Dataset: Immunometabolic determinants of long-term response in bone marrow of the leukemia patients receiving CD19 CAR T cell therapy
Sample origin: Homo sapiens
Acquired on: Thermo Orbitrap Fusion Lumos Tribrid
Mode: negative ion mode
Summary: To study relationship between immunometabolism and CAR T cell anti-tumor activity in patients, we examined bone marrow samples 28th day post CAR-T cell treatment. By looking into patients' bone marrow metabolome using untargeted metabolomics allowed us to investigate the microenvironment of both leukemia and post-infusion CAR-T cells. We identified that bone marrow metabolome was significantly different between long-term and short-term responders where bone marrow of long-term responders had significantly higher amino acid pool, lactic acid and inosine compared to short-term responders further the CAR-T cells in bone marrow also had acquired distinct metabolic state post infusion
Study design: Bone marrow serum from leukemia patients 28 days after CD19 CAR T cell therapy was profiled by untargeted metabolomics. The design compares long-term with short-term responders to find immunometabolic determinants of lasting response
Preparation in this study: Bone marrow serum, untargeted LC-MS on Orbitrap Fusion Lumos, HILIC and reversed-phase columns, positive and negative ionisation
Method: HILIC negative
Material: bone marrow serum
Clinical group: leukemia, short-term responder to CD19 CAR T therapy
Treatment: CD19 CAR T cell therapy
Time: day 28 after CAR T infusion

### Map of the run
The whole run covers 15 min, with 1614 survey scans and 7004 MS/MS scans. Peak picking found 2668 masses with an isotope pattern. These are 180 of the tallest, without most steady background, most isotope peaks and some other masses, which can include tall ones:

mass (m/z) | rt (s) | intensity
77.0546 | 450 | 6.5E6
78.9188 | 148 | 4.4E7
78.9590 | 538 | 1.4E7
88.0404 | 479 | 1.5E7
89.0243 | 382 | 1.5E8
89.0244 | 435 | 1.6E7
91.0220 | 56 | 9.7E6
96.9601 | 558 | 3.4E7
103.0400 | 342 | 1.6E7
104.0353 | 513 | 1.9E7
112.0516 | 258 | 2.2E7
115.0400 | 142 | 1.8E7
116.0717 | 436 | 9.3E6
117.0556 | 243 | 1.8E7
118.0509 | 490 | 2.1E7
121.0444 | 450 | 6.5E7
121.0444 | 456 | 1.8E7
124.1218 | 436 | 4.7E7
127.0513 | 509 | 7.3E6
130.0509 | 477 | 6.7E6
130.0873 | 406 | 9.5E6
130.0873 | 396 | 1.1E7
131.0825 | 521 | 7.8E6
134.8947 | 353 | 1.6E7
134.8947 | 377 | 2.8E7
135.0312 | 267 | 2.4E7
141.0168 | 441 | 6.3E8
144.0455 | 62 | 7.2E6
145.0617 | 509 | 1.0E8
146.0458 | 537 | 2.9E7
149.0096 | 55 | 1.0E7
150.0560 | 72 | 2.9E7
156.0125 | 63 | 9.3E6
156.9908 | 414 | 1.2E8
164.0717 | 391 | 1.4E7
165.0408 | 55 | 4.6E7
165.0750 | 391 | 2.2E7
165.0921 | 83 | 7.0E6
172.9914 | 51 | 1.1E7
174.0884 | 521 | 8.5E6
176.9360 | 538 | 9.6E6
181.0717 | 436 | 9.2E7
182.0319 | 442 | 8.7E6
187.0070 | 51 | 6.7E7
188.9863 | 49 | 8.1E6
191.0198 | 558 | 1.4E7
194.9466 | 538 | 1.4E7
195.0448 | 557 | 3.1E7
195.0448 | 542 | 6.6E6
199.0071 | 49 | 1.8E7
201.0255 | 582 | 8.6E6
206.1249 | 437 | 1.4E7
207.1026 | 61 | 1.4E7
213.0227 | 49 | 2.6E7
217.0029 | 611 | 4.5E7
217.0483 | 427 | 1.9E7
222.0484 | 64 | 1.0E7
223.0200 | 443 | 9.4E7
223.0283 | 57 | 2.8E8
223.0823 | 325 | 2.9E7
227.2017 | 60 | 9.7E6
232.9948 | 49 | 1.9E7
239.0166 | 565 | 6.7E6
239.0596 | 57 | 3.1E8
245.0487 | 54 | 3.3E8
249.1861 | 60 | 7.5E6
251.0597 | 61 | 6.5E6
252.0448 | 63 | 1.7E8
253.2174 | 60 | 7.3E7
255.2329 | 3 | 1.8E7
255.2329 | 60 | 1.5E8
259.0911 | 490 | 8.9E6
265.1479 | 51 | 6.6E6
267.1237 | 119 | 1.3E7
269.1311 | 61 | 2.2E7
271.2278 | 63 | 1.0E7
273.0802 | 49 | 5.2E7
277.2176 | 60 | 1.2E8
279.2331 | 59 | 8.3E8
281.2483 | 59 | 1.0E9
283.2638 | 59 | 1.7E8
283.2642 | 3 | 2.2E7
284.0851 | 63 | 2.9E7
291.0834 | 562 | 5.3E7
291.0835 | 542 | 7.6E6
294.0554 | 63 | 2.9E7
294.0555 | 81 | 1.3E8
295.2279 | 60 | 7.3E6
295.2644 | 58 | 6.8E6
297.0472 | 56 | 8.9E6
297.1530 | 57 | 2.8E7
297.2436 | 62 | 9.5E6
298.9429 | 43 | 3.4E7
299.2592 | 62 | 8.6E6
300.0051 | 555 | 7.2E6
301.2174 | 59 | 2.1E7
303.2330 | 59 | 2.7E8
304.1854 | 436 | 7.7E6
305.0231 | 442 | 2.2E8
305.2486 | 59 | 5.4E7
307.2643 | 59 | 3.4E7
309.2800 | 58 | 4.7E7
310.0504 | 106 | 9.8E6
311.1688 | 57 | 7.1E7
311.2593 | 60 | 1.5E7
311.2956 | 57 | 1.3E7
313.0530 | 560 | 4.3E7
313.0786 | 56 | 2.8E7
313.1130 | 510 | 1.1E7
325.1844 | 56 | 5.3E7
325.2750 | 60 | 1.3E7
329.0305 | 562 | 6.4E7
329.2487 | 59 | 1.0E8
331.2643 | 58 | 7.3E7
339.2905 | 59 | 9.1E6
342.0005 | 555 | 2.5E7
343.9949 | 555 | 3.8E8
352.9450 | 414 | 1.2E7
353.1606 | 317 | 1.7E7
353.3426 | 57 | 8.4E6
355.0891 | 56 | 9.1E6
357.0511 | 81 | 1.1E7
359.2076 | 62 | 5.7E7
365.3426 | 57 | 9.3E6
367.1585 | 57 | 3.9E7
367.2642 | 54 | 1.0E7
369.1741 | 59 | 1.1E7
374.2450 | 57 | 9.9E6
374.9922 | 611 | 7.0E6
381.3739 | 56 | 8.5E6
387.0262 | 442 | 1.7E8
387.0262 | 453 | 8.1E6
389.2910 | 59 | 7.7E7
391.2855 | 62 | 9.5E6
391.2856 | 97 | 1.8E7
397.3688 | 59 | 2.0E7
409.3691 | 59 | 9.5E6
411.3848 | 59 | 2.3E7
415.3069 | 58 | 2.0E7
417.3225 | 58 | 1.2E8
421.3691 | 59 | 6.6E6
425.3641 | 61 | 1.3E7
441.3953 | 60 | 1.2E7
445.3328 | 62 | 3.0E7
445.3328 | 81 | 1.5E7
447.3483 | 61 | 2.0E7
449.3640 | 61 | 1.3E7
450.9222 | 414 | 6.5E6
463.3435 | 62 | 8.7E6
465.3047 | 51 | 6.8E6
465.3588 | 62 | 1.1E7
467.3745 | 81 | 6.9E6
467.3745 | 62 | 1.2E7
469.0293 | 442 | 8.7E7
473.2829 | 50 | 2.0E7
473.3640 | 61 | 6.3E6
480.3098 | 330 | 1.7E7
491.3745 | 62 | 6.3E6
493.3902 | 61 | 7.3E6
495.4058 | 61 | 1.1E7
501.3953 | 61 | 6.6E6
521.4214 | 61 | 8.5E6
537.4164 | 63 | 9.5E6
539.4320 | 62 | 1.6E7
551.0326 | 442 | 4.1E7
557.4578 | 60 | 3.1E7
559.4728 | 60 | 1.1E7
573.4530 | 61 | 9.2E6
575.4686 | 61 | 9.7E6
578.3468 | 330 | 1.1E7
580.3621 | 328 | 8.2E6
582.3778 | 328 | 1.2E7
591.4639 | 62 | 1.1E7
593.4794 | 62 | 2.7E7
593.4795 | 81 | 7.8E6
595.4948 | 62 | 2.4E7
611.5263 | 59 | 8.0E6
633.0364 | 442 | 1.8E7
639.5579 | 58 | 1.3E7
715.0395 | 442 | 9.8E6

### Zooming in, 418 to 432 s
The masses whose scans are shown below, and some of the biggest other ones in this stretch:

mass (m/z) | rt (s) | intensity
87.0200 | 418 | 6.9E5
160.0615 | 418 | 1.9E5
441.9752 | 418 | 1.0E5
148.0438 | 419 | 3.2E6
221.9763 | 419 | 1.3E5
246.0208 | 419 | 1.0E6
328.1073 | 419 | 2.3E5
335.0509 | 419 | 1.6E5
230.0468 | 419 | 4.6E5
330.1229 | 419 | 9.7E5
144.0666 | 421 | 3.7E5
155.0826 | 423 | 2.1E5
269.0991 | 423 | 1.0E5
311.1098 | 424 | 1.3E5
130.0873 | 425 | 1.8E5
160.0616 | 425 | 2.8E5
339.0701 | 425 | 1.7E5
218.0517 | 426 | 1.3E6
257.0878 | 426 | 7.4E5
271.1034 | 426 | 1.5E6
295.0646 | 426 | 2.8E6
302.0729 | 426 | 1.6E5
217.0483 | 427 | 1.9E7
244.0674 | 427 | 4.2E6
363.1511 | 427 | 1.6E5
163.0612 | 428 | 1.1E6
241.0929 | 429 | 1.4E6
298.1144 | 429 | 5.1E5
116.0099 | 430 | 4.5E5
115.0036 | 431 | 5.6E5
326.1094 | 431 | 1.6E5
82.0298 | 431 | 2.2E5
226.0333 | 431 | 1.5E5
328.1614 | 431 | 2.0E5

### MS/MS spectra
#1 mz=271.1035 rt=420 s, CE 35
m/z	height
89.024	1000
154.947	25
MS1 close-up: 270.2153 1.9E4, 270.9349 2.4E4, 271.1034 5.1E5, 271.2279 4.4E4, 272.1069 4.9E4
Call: The ion is C9H19O9-. Estimated probability 0.98.
Assigned peaks: 89.024 C3H5O3- (loss of C6H14O6)

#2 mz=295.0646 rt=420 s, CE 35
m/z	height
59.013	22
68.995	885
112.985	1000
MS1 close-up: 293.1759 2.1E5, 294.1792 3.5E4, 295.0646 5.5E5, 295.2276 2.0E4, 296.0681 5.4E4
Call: Ion C8H14F3O8-, likely [M+CF3COO]- of C6H14O6; structure open. Estimated probability 0.92. Class: Organooxygen compounds. Another ion of the same compound would help confirm this.
Assigned peaks: 68.995 CF3-; 112.985 C2F3O2- (loss of C6H14O6)

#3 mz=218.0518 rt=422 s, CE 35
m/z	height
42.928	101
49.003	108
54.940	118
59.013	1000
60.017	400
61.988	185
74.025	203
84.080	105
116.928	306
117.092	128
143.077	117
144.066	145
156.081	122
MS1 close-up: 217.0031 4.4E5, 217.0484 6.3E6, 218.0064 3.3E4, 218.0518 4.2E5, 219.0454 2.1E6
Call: The ion is C6H14ClO6-. What was isolated is the M+1 isotope of that ion.

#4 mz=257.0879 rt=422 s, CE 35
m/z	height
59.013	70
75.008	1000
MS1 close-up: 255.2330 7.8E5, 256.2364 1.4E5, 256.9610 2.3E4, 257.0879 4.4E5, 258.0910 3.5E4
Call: The ion is C8H17O9-. Estimated probability 0.97.
Assigned peaks: 59.013 C2H3O2- (loss of C6H14O7); 75.008 C2H3O3- (loss of C6H14O6)

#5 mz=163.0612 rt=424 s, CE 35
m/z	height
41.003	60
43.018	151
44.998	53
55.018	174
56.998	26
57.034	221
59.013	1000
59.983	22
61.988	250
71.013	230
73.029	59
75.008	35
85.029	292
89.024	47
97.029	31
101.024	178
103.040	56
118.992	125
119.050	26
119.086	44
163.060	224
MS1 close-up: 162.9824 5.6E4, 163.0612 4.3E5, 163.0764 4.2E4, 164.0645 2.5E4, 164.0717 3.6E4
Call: The ion is C6H11O5-. Estimated probability 1.00.
Assigned peaks: 41.003 C2HO- (loss of C4H10O4); 43.018 C2H3O- (loss of C4H8O4); 44.998 CHO2- (loss of C5H10O3); 55.018 C3H3O- (loss of C3H8O4); 57.034 C3H5O- (loss of C3H6O4); 59.013 C2H3O2- (loss of C4H8O3); 71.013 C3H3O2- (loss of C3H8O3); 73.029 C3H5O2- (loss of C3H6O3); 85.029 C4H5O2- (loss of C2H6O3); 89.024 C3H5O3- (loss of C3H6O2); 101.024 C4H5O3- (loss of C2H6O2); 103.040 C4H7O3- (loss of C2H4O2); 163.060 precursor

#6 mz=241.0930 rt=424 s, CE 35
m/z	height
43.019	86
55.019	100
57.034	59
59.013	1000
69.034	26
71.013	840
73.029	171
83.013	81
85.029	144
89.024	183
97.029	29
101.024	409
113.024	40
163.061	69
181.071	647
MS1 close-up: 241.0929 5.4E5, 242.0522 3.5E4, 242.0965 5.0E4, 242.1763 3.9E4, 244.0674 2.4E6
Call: The ion is C8H17O8-. Estimated probability 1.00.
Assigned peaks: 43.019 C2H3O- (loss of C6H14O7); 55.019 C3H3O-; 57.034 C3H5O- (loss of C5H12O7); 59.013 C2H3O2- (loss of C6H14O6); 71.013 C3H3O2-; 73.029 C3H5O2- (loss of C5H12O6); 83.013 C4H3O2-; 85.029 C4H5O2-; 89.024 C3H5O3- (loss of C5H12O5); 101.024 C4H5O3-; 113.024 C5H5O3-; 163.061 C6H11O5- (loss of C2H6O3); 181.071 C6H13O6- (loss of C2H4O2)

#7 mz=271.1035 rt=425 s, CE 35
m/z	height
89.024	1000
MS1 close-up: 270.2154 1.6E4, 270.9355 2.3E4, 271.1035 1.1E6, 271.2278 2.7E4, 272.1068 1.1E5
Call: The ion is C9H19O9-. Estimated probability 0.98.
Assigned peaks: 89.024 C3H5O3- (loss of C6H14O6)

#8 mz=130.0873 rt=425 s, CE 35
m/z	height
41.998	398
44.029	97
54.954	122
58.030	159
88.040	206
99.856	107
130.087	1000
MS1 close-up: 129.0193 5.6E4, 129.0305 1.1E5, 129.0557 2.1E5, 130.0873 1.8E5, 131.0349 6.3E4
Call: The ion is C6H12NO2-. Estimated probability 1.00.
Assigned peaks: 41.998 CNO- (loss of C5H12O); 58.030 C2H4NO- (loss of C4H8O); 88.040 C3H6NO2- (loss of C3H6); 130.087 precursor

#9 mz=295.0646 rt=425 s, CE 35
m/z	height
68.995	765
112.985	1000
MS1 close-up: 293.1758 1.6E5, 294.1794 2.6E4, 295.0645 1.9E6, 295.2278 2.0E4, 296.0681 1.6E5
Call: Ion C8H14F3O8-, likely [M+CF3COO]- of C6H14O6; structure open. Estimated probability 0.92. Class: Organooxygen compounds. Another ion of the same compound would help confirm this.
Assigned peaks: 68.995 CF3-; 112.985 C2F3O2- (loss of C6H14O6)

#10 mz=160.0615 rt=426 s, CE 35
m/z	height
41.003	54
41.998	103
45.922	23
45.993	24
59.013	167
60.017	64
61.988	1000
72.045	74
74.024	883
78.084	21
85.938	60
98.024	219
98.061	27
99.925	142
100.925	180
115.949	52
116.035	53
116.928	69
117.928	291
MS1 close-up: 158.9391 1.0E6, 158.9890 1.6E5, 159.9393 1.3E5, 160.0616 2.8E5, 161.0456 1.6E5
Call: The ion is C6H10NO4-. Estimated probability 1.00. Class: Carboxylic acids and derivatives.
Assigned peaks: 41.003 C2HO- (loss of C4H9NO3); 41.998 CNO- (loss of C5H10O3); 59.013 C2H3O2- (loss of C4H7NO2); 72.045 C3H6NO- (loss of C3H4O3); 74.024 C2H4NO2- (loss of C4H6O2); 98.024 C4H4NO2- (loss of C2H6O2); 116.035 C4H6NO3- (loss of C2H4O)

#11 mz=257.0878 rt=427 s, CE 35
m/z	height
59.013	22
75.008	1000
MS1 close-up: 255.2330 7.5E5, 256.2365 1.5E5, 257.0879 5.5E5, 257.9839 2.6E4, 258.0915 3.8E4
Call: The ion is C8H17O9-. Estimated probability 0.97.
Assigned peaks: 75.008 C2H3O3- (loss of C6H14O6)

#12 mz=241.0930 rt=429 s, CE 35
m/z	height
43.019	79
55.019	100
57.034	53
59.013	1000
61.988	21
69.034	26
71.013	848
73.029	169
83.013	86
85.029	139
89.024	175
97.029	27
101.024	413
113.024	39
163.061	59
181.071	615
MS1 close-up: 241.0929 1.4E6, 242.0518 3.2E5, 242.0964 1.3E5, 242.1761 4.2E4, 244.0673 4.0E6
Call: The ion is C8H17O8-. Estimated probability 1.00.
Assigned peaks: 43.019 C2H3O- (loss of C6H14O7); 55.019 C3H3O-; 57.034 C3H5O- (loss of C5H12O7); 59.013 C2H3O2- (loss of C6H14O6); 71.013 C3H3O2-; 73.029 C3H5O2- (loss of C5H12O6); 83.013 C4H3O2-; 85.029 C4H5O2-; 89.024 C3H5O3- (loss of C5H12O5); 101.024 C4H5O3-; 163.061 C6H11O5- (loss of C2H6O3); 181.071 C6H13O6- (loss of C2H4O2)

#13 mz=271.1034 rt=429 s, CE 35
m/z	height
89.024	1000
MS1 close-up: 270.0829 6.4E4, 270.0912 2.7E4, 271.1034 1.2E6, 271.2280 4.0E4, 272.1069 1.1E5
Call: The ion is C9H19O9-. Estimated probability 1.00.
Assigned peaks: 89.024 C3H5O3- (loss of C6H14O6)

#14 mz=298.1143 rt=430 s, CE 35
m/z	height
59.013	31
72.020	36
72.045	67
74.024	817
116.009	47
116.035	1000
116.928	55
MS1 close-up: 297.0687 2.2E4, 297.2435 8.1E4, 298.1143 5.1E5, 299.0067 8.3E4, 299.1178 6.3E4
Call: Level 4: C10H20NO9-.
Assigned peaks: 72.045 C3H6NO-; 74.024 C2H4NO2-; 116.035 C4H6NO3- (loss of C6H14O6)

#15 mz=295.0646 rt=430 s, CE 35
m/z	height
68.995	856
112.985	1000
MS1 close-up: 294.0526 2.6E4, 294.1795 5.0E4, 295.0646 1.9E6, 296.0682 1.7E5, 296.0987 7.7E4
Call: Ion C8H14F3O8-, likely [M+CF3COO]- of C6H14O6; structure open. Estimated probability 0.92. Class: Organooxygen compounds. Another ion of the same compound would help confirm this.
Assigned peaks: 68.995 CF3-; 112.985 C2F3O2- (loss of C6H14O6)

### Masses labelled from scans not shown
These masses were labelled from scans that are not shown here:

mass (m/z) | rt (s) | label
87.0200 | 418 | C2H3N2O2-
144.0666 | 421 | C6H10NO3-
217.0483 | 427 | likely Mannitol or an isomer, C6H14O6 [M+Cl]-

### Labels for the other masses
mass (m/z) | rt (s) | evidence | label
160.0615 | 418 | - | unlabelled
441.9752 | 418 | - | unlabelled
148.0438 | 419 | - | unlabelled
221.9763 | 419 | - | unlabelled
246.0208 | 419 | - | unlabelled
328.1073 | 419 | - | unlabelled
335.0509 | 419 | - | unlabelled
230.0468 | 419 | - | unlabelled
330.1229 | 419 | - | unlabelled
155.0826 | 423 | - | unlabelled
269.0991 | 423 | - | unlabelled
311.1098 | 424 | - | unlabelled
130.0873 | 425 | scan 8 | C6H12NO2-
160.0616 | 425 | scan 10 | C6H10NO4-
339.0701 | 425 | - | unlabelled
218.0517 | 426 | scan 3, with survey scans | probably an isotope peak of 217.0483
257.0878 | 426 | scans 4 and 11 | C8H17O9-
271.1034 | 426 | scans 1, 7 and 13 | C9H19O9-
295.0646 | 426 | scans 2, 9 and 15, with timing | probably [M+CF3COO]- of the molecule that gives 217.0483 (likely Mannitol or an isomer)
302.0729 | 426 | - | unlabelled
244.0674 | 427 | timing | probably [M+NO3]- of the molecule that gives 217.0483 (likely Mannitol or an isomer)
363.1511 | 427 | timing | probably [2M-H]- of the molecule that gives 217.0483 (likely Mannitol or an isomer)
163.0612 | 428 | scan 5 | C6H11O5-
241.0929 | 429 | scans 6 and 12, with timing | probably [M+CH3COO]- of the molecule that gives 217.0483 (likely Mannitol or an isomer)
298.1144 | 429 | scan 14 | C10H20NO9-
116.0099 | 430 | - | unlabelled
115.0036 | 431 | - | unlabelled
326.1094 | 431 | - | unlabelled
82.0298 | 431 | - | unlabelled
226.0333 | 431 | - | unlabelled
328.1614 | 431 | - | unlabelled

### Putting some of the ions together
- At 427 s, 5 masses probably come from one molecule, likely Mannitol or an isomer (C6H14O6): 217.0483 [M+Cl]-, 241.0929 [M+CH3COO]-, 244.0674 [M+NO3]-, 295.0646 [M+CF3COO]- and 363.1511 [2M-H]-.